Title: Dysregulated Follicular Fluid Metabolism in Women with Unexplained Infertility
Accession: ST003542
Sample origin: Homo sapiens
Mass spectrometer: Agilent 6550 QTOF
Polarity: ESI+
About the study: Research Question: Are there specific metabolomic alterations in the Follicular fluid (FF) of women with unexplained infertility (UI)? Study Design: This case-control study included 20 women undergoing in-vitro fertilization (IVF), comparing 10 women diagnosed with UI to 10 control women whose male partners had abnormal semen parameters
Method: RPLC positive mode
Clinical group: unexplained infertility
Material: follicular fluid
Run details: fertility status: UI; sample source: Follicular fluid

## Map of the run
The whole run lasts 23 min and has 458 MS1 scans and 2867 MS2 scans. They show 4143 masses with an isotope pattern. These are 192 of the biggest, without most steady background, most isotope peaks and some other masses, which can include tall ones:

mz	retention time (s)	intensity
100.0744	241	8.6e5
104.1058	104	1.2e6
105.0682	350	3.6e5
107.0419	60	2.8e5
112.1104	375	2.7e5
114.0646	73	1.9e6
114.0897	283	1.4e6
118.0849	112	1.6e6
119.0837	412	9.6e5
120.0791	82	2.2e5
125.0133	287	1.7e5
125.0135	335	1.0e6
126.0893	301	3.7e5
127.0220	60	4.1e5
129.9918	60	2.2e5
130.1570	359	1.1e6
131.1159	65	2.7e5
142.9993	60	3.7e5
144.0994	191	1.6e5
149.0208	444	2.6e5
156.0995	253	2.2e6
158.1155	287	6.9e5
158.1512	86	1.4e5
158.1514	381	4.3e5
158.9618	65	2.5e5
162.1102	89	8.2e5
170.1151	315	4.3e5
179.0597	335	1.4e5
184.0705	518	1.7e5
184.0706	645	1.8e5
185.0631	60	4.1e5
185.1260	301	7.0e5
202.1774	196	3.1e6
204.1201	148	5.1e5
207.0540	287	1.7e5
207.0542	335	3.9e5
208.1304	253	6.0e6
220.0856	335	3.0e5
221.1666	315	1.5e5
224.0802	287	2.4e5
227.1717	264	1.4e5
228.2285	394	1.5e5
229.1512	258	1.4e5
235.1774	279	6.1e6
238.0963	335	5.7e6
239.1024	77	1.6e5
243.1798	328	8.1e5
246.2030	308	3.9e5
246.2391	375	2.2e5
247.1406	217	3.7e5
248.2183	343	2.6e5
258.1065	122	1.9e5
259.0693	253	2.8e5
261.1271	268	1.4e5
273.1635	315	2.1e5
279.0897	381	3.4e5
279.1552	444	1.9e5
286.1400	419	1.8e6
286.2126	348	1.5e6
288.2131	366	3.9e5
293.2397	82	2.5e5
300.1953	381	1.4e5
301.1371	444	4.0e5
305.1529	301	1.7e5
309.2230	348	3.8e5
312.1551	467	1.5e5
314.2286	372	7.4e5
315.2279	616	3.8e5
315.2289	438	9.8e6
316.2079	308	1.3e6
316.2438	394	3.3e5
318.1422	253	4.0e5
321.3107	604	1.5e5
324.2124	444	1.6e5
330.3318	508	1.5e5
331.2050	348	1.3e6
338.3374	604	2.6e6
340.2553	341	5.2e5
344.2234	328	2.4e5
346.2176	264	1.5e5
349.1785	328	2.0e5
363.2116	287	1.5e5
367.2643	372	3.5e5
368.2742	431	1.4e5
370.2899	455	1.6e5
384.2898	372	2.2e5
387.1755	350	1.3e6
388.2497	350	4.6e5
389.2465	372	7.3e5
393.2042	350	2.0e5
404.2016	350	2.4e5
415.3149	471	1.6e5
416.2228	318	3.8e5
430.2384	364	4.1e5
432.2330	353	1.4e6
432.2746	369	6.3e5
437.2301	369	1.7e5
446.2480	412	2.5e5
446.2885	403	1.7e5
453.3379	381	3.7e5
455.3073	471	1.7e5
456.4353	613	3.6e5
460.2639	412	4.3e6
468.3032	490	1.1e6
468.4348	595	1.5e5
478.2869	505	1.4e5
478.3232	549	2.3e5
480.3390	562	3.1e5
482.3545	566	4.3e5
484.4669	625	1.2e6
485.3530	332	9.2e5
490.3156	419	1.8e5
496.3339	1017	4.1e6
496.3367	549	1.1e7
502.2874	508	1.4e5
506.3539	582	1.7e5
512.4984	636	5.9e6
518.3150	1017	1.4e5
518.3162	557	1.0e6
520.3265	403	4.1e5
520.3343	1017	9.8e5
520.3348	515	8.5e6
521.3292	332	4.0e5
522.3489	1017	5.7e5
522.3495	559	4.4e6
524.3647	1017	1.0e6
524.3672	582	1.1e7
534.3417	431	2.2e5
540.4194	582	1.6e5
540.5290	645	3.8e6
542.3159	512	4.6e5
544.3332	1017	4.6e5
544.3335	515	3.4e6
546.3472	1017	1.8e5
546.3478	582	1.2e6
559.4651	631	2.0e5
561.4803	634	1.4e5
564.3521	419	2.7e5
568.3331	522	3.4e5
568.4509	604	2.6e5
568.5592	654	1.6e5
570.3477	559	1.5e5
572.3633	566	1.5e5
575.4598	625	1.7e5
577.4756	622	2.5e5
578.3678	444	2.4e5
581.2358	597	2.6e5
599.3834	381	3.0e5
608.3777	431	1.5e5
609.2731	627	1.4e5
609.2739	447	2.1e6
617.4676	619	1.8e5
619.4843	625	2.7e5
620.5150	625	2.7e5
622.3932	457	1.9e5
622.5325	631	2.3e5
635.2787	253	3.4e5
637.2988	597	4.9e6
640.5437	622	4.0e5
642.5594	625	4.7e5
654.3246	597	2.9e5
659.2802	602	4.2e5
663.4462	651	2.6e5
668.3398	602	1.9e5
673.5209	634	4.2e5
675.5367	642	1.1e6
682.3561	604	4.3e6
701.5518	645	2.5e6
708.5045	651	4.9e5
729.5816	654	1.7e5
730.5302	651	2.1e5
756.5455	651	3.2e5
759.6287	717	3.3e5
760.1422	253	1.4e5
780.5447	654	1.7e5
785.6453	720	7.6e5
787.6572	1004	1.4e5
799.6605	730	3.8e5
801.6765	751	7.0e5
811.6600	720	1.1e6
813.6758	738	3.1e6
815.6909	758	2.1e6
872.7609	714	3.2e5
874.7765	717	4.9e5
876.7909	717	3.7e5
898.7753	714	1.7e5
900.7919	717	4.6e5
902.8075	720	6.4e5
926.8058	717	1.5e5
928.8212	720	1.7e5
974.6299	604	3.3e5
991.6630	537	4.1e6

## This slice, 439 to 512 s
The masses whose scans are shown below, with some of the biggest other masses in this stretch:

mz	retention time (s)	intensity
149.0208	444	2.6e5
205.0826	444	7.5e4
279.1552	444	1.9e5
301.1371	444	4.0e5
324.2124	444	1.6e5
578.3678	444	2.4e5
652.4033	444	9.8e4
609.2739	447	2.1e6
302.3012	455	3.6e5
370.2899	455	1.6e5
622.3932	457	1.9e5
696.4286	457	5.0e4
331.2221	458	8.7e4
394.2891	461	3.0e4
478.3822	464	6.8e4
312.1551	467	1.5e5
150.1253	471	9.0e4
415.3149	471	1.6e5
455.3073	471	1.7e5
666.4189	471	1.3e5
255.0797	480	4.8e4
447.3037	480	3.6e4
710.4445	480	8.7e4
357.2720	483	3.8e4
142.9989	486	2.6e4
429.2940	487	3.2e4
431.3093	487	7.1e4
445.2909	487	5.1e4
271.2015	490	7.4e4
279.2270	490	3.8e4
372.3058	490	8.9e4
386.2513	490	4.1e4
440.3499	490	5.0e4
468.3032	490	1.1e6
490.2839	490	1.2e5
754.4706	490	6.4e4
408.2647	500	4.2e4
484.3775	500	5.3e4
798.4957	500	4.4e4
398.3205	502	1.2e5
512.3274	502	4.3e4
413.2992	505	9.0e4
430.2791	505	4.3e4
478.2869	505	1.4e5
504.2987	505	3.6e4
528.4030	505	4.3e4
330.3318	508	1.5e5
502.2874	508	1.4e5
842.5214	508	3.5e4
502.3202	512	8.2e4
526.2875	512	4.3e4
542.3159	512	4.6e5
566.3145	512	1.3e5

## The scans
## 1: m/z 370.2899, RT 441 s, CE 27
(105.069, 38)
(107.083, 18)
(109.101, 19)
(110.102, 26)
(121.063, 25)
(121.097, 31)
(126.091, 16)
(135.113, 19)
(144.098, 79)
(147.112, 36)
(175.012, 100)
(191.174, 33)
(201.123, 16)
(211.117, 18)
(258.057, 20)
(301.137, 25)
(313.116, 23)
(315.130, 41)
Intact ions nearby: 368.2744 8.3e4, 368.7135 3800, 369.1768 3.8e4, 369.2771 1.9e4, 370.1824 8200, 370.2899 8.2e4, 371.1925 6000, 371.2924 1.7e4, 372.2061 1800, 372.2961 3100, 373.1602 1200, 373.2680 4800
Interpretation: Ion formula probably C19H41NNaO4+. Another ion of the same compound would help confirm this. Much of the strong signal is not assigned to this ion.

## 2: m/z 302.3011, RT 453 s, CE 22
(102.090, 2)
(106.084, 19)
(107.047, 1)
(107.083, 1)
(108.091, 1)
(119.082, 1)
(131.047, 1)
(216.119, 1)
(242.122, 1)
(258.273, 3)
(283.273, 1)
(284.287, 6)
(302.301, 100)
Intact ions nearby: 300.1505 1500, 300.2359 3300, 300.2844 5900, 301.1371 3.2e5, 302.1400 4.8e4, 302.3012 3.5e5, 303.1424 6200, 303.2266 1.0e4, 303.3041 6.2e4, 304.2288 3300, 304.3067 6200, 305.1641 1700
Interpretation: The ion is C18H40NO2+. A better scan would help confirm this.

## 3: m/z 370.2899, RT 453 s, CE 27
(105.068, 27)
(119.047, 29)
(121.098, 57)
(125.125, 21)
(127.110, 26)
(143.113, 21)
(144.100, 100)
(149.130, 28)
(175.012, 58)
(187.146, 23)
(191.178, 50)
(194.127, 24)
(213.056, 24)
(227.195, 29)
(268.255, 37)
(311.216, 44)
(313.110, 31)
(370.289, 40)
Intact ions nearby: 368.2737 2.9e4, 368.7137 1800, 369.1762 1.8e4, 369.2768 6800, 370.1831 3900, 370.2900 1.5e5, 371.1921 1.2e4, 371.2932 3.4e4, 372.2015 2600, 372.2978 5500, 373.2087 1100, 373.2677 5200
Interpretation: The ion is C19H41NNaO4+. Another ion of the same compound would help confirm this.

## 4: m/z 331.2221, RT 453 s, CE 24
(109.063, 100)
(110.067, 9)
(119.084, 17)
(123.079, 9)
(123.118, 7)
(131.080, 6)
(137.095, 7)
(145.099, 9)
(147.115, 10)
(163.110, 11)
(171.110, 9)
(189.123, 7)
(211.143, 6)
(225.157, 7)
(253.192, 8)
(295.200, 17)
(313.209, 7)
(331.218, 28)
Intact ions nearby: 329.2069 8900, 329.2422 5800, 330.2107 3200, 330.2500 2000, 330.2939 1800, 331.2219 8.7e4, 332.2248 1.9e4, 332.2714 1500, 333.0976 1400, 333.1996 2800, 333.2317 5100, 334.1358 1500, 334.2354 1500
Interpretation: The ion is C21H31O3+. A better scan would help confirm this. Much of the strong signal is not assigned to this ion.

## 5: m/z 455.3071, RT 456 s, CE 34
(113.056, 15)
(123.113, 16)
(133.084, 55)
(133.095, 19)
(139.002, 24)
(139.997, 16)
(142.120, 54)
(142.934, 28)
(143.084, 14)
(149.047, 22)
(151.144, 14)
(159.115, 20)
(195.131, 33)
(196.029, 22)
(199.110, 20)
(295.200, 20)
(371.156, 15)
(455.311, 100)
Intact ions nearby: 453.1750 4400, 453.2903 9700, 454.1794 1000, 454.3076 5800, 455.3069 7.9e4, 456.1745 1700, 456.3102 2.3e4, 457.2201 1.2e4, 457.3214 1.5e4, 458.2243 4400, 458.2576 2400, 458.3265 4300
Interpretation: Small ions: 159.115 C12H15+, 143.084 C11H11+. Formula: undetermined. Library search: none.

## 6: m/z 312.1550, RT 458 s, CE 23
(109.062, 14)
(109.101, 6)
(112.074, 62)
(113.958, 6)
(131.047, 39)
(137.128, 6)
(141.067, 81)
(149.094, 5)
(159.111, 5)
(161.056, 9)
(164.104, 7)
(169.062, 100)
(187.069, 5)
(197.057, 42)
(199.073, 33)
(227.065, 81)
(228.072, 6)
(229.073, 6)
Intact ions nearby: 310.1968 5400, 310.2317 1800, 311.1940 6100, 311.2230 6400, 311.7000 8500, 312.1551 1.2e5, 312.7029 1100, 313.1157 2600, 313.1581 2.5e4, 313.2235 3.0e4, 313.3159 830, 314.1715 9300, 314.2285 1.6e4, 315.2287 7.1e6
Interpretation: Ion formula probably C19H22NO3+. A better scan would help confirm this. Much of the strong signal is not assigned to this ion.

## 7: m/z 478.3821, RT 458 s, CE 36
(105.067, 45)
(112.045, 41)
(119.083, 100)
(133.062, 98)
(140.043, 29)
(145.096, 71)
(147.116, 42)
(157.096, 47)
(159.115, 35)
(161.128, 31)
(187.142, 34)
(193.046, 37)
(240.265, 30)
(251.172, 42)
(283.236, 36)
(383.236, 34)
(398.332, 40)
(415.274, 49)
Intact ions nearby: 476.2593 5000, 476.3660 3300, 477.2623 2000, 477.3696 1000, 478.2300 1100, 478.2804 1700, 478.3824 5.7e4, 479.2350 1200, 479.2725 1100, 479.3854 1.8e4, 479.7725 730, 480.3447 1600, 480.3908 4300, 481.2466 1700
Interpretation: Small ions: 159.115 C12H15+, 147.116 C11H15+. Formula: undetermined. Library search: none.

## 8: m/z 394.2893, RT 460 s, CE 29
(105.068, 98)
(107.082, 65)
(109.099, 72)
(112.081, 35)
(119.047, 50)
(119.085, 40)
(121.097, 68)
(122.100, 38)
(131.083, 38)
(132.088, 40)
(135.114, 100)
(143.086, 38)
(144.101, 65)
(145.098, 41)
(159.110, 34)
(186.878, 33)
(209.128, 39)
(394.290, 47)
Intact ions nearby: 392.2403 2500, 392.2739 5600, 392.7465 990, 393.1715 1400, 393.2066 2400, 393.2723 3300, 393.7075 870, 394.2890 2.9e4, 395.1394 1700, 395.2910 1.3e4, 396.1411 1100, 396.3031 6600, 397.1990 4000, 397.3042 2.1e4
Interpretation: Small ions: 119.085 C9H11+. Formula: undetermined. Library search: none.

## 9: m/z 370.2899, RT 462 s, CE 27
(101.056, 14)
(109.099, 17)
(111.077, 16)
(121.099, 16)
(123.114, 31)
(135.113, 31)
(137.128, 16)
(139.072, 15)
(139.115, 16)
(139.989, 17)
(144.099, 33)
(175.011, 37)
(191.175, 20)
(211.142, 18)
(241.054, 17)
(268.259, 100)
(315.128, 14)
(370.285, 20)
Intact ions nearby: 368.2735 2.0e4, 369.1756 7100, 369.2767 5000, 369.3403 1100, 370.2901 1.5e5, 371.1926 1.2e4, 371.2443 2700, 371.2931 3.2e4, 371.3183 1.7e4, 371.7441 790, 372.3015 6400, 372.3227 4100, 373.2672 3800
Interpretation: The ion is C19H41NNaO4+. Another ion of the same compound would help confirm this.

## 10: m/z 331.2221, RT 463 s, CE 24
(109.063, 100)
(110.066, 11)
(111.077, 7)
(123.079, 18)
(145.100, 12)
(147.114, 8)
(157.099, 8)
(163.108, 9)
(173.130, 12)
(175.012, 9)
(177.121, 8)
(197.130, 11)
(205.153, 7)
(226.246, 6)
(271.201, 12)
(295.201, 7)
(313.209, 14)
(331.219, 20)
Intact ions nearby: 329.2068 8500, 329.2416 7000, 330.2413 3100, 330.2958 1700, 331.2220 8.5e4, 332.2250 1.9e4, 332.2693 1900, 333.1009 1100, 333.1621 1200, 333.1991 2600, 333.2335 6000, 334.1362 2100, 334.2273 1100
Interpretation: Likely hydroxyprogesterone, CC(=O)C1(O)CCC2C3CCC4=CC(=O)CCC4(C)C3CCC21C or a close isomer (C21H30O3, [M+H]+). Confidence 0.75. Class: Steroids and steroid derivatives. A better scan would help confirm this.
Ranked candidates for C21H30O3 [M+H]+:
  hydroxyprogesterone, CC(=O)C1(O)CCC2C3CCC4=CC(=O)CCC4(C)C3CCC21C: 40%
  16alpha-hydroxyprogesterone, CC(=O)C1C(O)CC2C3CCC4=CC(=O)CCC4(C)C3CCC21C: 16%
  21-hydroxyprogesterone64-85-7, CC12CCC(=O)C=C1CCC1C2CCC2(C)C(C(=O)CO)CCC12: 12%
  CC(=O)C1(O)CCC2C3CCC4=CC(=O)CC(C)C4C3CCC21C: 5%
  CC12CCC(=O)C=C1CCC1C2CCC2(C)C1CCC21OC1(C)O: 4%
  none of these: 23%
Assigned peaks:
  109.063 C7H9O+
  123.079 C8H11O+
  145.100 C11H13+

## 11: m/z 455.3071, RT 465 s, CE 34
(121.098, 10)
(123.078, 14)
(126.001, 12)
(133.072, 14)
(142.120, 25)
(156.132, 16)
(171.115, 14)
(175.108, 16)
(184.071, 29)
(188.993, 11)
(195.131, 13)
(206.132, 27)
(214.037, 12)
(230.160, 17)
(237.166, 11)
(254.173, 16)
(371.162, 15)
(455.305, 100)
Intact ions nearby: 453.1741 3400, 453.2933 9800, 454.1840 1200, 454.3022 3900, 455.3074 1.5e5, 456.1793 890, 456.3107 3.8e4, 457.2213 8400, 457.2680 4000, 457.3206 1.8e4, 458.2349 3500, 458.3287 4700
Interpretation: Small ions: 171.115 C13H15+. Formula: undetermined. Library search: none.

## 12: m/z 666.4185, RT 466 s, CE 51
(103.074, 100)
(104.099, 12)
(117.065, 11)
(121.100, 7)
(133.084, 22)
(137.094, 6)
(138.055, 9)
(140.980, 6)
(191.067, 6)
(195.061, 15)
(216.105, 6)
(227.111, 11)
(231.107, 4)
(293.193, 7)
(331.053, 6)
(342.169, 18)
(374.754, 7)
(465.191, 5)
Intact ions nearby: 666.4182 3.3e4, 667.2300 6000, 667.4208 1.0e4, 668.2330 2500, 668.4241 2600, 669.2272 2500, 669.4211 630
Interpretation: Small ions: 121.100 C9H13+, 117.065 C4H9N2O2+. Formula: undetermined. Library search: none.

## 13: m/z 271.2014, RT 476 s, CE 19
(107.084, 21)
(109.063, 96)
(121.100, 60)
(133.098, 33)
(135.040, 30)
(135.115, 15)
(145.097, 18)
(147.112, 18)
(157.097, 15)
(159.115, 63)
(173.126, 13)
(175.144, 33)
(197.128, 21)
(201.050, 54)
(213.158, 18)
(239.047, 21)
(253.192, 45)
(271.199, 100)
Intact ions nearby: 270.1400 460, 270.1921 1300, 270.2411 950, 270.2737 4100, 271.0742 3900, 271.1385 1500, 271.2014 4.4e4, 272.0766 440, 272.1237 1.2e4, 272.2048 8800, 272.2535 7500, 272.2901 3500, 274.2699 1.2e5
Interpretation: Mass differences fit H2O to 253.192. Small ions: 135.115 C10H15+, 121.100 C9H13+, 107.084 C8H11+. Ranked ion formulas (unconfirmed): C17H28NaO+, score 0.24. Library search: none.

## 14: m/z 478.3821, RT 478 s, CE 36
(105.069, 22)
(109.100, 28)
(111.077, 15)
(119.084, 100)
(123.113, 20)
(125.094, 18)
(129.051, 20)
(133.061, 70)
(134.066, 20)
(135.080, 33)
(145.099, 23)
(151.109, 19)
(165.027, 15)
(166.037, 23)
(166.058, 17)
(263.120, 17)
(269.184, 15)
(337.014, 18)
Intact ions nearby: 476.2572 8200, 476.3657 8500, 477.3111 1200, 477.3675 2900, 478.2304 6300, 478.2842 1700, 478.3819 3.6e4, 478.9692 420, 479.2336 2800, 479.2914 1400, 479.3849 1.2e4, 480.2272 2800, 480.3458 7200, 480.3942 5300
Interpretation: Small ions: 145.099 C11H13+, 135.080 C9H11O+, 109.100 C8H13+, 105.069 C8H9+. Formula: undetermined. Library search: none.

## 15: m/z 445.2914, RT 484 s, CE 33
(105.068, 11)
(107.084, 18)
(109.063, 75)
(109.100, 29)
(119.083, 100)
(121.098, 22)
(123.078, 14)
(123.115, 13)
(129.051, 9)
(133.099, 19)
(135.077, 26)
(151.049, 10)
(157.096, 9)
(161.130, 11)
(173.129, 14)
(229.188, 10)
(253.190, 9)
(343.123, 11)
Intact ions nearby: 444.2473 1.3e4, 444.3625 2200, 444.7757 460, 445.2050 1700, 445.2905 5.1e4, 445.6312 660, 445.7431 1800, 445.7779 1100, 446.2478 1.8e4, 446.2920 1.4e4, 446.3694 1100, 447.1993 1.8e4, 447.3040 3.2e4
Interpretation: Ion formula probably C27H41O5+. Much of the strong signal is not assigned to this ion.

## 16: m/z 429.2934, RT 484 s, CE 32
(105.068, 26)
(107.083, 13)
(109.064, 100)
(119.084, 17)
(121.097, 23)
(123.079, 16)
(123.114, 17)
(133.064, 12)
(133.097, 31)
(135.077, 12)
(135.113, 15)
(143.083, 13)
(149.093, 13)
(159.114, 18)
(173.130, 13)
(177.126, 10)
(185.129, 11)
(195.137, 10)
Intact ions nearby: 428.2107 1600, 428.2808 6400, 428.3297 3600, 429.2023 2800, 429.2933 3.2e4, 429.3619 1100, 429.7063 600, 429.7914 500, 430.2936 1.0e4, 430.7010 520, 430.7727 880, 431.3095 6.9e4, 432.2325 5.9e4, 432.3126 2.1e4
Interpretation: Small ions: 119.084 C9H11+. Ranked ion formulas (unconfirmed): C25H42NaO4+, score 0.32. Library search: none.

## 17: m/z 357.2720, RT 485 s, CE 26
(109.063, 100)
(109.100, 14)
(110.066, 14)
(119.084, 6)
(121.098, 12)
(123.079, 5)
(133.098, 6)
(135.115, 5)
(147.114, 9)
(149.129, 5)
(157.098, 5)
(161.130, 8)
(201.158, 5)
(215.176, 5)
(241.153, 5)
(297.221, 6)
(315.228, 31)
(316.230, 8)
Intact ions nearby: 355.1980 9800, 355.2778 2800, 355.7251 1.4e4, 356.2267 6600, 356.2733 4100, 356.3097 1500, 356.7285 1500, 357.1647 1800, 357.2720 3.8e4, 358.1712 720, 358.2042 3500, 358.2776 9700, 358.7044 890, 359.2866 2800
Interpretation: Ion formula probably C19H37N2O4+. The call may need more than this one scan. Much of the strong signal is not assigned to this ion.

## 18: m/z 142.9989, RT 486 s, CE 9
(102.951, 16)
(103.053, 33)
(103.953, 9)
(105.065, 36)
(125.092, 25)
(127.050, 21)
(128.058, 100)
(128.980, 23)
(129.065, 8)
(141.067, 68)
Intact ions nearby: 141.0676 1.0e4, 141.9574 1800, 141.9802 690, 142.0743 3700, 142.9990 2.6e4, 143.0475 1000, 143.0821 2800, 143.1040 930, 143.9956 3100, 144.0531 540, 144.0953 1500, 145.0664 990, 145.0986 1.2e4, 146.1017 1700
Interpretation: Formula: undetermined. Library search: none.

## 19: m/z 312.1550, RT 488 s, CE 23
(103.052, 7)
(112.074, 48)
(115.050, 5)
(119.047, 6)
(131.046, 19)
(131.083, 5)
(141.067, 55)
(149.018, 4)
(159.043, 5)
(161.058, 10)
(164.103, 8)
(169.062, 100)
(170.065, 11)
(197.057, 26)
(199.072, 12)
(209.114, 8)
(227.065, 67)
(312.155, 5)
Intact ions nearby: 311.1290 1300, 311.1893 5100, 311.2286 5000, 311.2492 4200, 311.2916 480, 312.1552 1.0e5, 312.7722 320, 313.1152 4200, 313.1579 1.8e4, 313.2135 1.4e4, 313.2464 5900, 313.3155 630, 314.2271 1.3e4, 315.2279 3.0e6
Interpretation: Ion formula probably C19H22NO3+. A better scan would help confirm this. Much of the strong signal is not assigned to this ion.

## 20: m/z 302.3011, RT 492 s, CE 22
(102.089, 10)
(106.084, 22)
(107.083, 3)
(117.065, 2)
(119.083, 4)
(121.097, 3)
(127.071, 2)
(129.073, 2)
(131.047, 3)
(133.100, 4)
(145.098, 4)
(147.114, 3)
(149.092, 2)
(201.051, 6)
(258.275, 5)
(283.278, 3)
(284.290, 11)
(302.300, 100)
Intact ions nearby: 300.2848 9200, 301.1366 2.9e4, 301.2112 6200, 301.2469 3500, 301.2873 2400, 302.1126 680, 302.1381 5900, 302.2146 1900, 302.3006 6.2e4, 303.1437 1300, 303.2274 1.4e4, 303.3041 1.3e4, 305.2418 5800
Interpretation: Mass differences fit H2O to 284.290. Formula: undetermined. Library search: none.

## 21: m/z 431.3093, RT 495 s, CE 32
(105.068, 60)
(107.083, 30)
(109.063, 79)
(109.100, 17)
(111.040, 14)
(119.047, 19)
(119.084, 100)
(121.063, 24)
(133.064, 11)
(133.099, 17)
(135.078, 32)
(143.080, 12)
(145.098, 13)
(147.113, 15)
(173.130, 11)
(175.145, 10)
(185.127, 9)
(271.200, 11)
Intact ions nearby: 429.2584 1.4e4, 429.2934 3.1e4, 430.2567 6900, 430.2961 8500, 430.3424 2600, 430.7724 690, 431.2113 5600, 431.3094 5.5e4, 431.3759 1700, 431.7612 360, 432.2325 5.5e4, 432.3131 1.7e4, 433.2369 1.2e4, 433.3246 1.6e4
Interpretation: Small ions: 143.080 C6H11N2O2+, 119.084 C9H11+, 109.100 C8H13+. Formula: undetermined. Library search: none.

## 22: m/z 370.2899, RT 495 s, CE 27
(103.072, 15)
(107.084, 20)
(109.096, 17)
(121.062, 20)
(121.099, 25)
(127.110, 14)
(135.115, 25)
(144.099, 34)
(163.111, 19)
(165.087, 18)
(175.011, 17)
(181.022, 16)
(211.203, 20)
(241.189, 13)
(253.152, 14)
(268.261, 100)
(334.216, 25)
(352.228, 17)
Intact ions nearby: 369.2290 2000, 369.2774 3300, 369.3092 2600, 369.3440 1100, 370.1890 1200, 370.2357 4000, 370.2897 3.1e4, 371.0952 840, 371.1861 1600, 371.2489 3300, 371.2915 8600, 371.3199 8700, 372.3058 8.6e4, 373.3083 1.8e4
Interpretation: Ion formula probably C19H41NNaO4+. Another ion of the same compound would help confirm this. Confidence 0.54.
Assigned peaks:
  107.084 C8H11+
  127.110 C8H15O+
  163.111 C11H15O+
  211.203 C14H27O+
  268.261 C17H34NO+

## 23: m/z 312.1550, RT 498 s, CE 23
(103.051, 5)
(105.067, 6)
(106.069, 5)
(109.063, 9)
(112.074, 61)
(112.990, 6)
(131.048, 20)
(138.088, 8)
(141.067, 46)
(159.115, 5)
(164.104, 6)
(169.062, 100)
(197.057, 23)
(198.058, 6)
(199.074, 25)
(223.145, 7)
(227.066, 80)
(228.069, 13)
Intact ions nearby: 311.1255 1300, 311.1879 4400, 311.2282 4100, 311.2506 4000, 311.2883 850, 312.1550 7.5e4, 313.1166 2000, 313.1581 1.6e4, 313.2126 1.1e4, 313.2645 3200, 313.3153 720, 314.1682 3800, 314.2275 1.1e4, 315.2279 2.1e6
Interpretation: Ion formula probably C19H22NO3+. A better scan would help confirm this. Much of the strong signal is not assigned to this ion.

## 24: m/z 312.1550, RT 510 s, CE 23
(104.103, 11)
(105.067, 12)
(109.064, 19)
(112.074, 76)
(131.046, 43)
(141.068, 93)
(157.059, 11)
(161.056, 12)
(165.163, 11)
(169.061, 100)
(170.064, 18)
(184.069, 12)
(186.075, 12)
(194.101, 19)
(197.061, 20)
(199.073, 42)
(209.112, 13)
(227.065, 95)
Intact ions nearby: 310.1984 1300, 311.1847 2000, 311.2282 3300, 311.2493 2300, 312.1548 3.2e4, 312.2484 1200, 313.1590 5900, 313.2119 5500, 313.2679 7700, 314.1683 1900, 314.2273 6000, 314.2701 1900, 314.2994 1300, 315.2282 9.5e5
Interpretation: Ion formula probably C19H22NO3+. A better scan would help confirm this. Much of the strong signal is not assigned to this ion.

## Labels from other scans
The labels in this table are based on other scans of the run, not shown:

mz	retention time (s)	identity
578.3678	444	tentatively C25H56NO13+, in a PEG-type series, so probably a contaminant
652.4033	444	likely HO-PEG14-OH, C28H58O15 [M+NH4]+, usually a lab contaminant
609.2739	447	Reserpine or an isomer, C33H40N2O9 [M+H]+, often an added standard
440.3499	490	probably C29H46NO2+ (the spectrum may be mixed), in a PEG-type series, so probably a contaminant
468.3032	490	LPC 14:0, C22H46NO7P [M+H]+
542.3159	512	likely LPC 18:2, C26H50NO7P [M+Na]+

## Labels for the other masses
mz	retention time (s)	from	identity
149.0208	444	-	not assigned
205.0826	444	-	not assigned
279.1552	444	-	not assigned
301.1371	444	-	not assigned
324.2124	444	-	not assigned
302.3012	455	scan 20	not assigned
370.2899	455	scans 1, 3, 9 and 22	tentatively C19H41NNaO4+ (the spectrum may be mixed)
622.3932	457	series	probably a PEG-type polymer or detergent, in a series with steps of C2H4O
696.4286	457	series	probably a PEG-type polymer or detergent, in a series with steps of C2H4O
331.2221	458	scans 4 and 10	likely hydroxyprogesterone or an isomer, C21H30O3 [M+H]+
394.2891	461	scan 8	not assigned
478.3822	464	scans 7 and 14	not assigned
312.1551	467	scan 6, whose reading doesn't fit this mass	not assigned
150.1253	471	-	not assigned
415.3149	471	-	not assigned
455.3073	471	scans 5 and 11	not assigned
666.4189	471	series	probably a PEG-type polymer or detergent, in a series with steps of C2H4O
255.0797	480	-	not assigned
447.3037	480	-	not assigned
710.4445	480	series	probably a PEG-type polymer or detergent, in a series with steps of C2H4O
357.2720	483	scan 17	tentatively C19H37N2O4+ (the spectrum may be mixed)
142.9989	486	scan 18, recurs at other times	not assigned (perhaps background, or a peak's tail)
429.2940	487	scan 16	not assigned
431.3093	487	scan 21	not assigned
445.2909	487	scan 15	tentatively C27H41O5+ (the spectrum may be mixed)
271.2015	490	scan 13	not assigned
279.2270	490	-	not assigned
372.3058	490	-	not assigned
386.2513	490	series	probably a PEG-type polymer or detergent, in a series with steps of C2H4O
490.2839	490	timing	probably [M+Na]+ of the molecule that gives 468.3032 (LPC 14:0)
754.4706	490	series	probably a PEG-type polymer or detergent, in a series with steps of C2H4O
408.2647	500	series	probably a PEG-type polymer or detergent, in a series with steps of C2H4O
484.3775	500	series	probably a PEG-type polymer or detergent, in a series with steps of C2H4O
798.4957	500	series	probably a PEG-type polymer or detergent, in a series with steps of C2H4O
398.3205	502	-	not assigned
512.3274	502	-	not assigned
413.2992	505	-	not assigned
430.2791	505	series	probably a PEG-type polymer or detergent, in a series with steps of C2H4O
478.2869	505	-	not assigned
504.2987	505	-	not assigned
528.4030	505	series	probably a PEG-type polymer or detergent, in a series with steps of C2H4O
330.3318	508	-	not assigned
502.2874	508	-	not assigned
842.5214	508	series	probably a PEG-type polymer or detergent, in a series with steps of C2H4O
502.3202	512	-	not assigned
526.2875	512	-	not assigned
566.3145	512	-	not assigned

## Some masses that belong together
- At 490 s, 2 masses probably come from one molecule, LPC 14:0 (C22H46NO7P): 468.3032 [M+H]+ and 490.2839 [M+Na]+.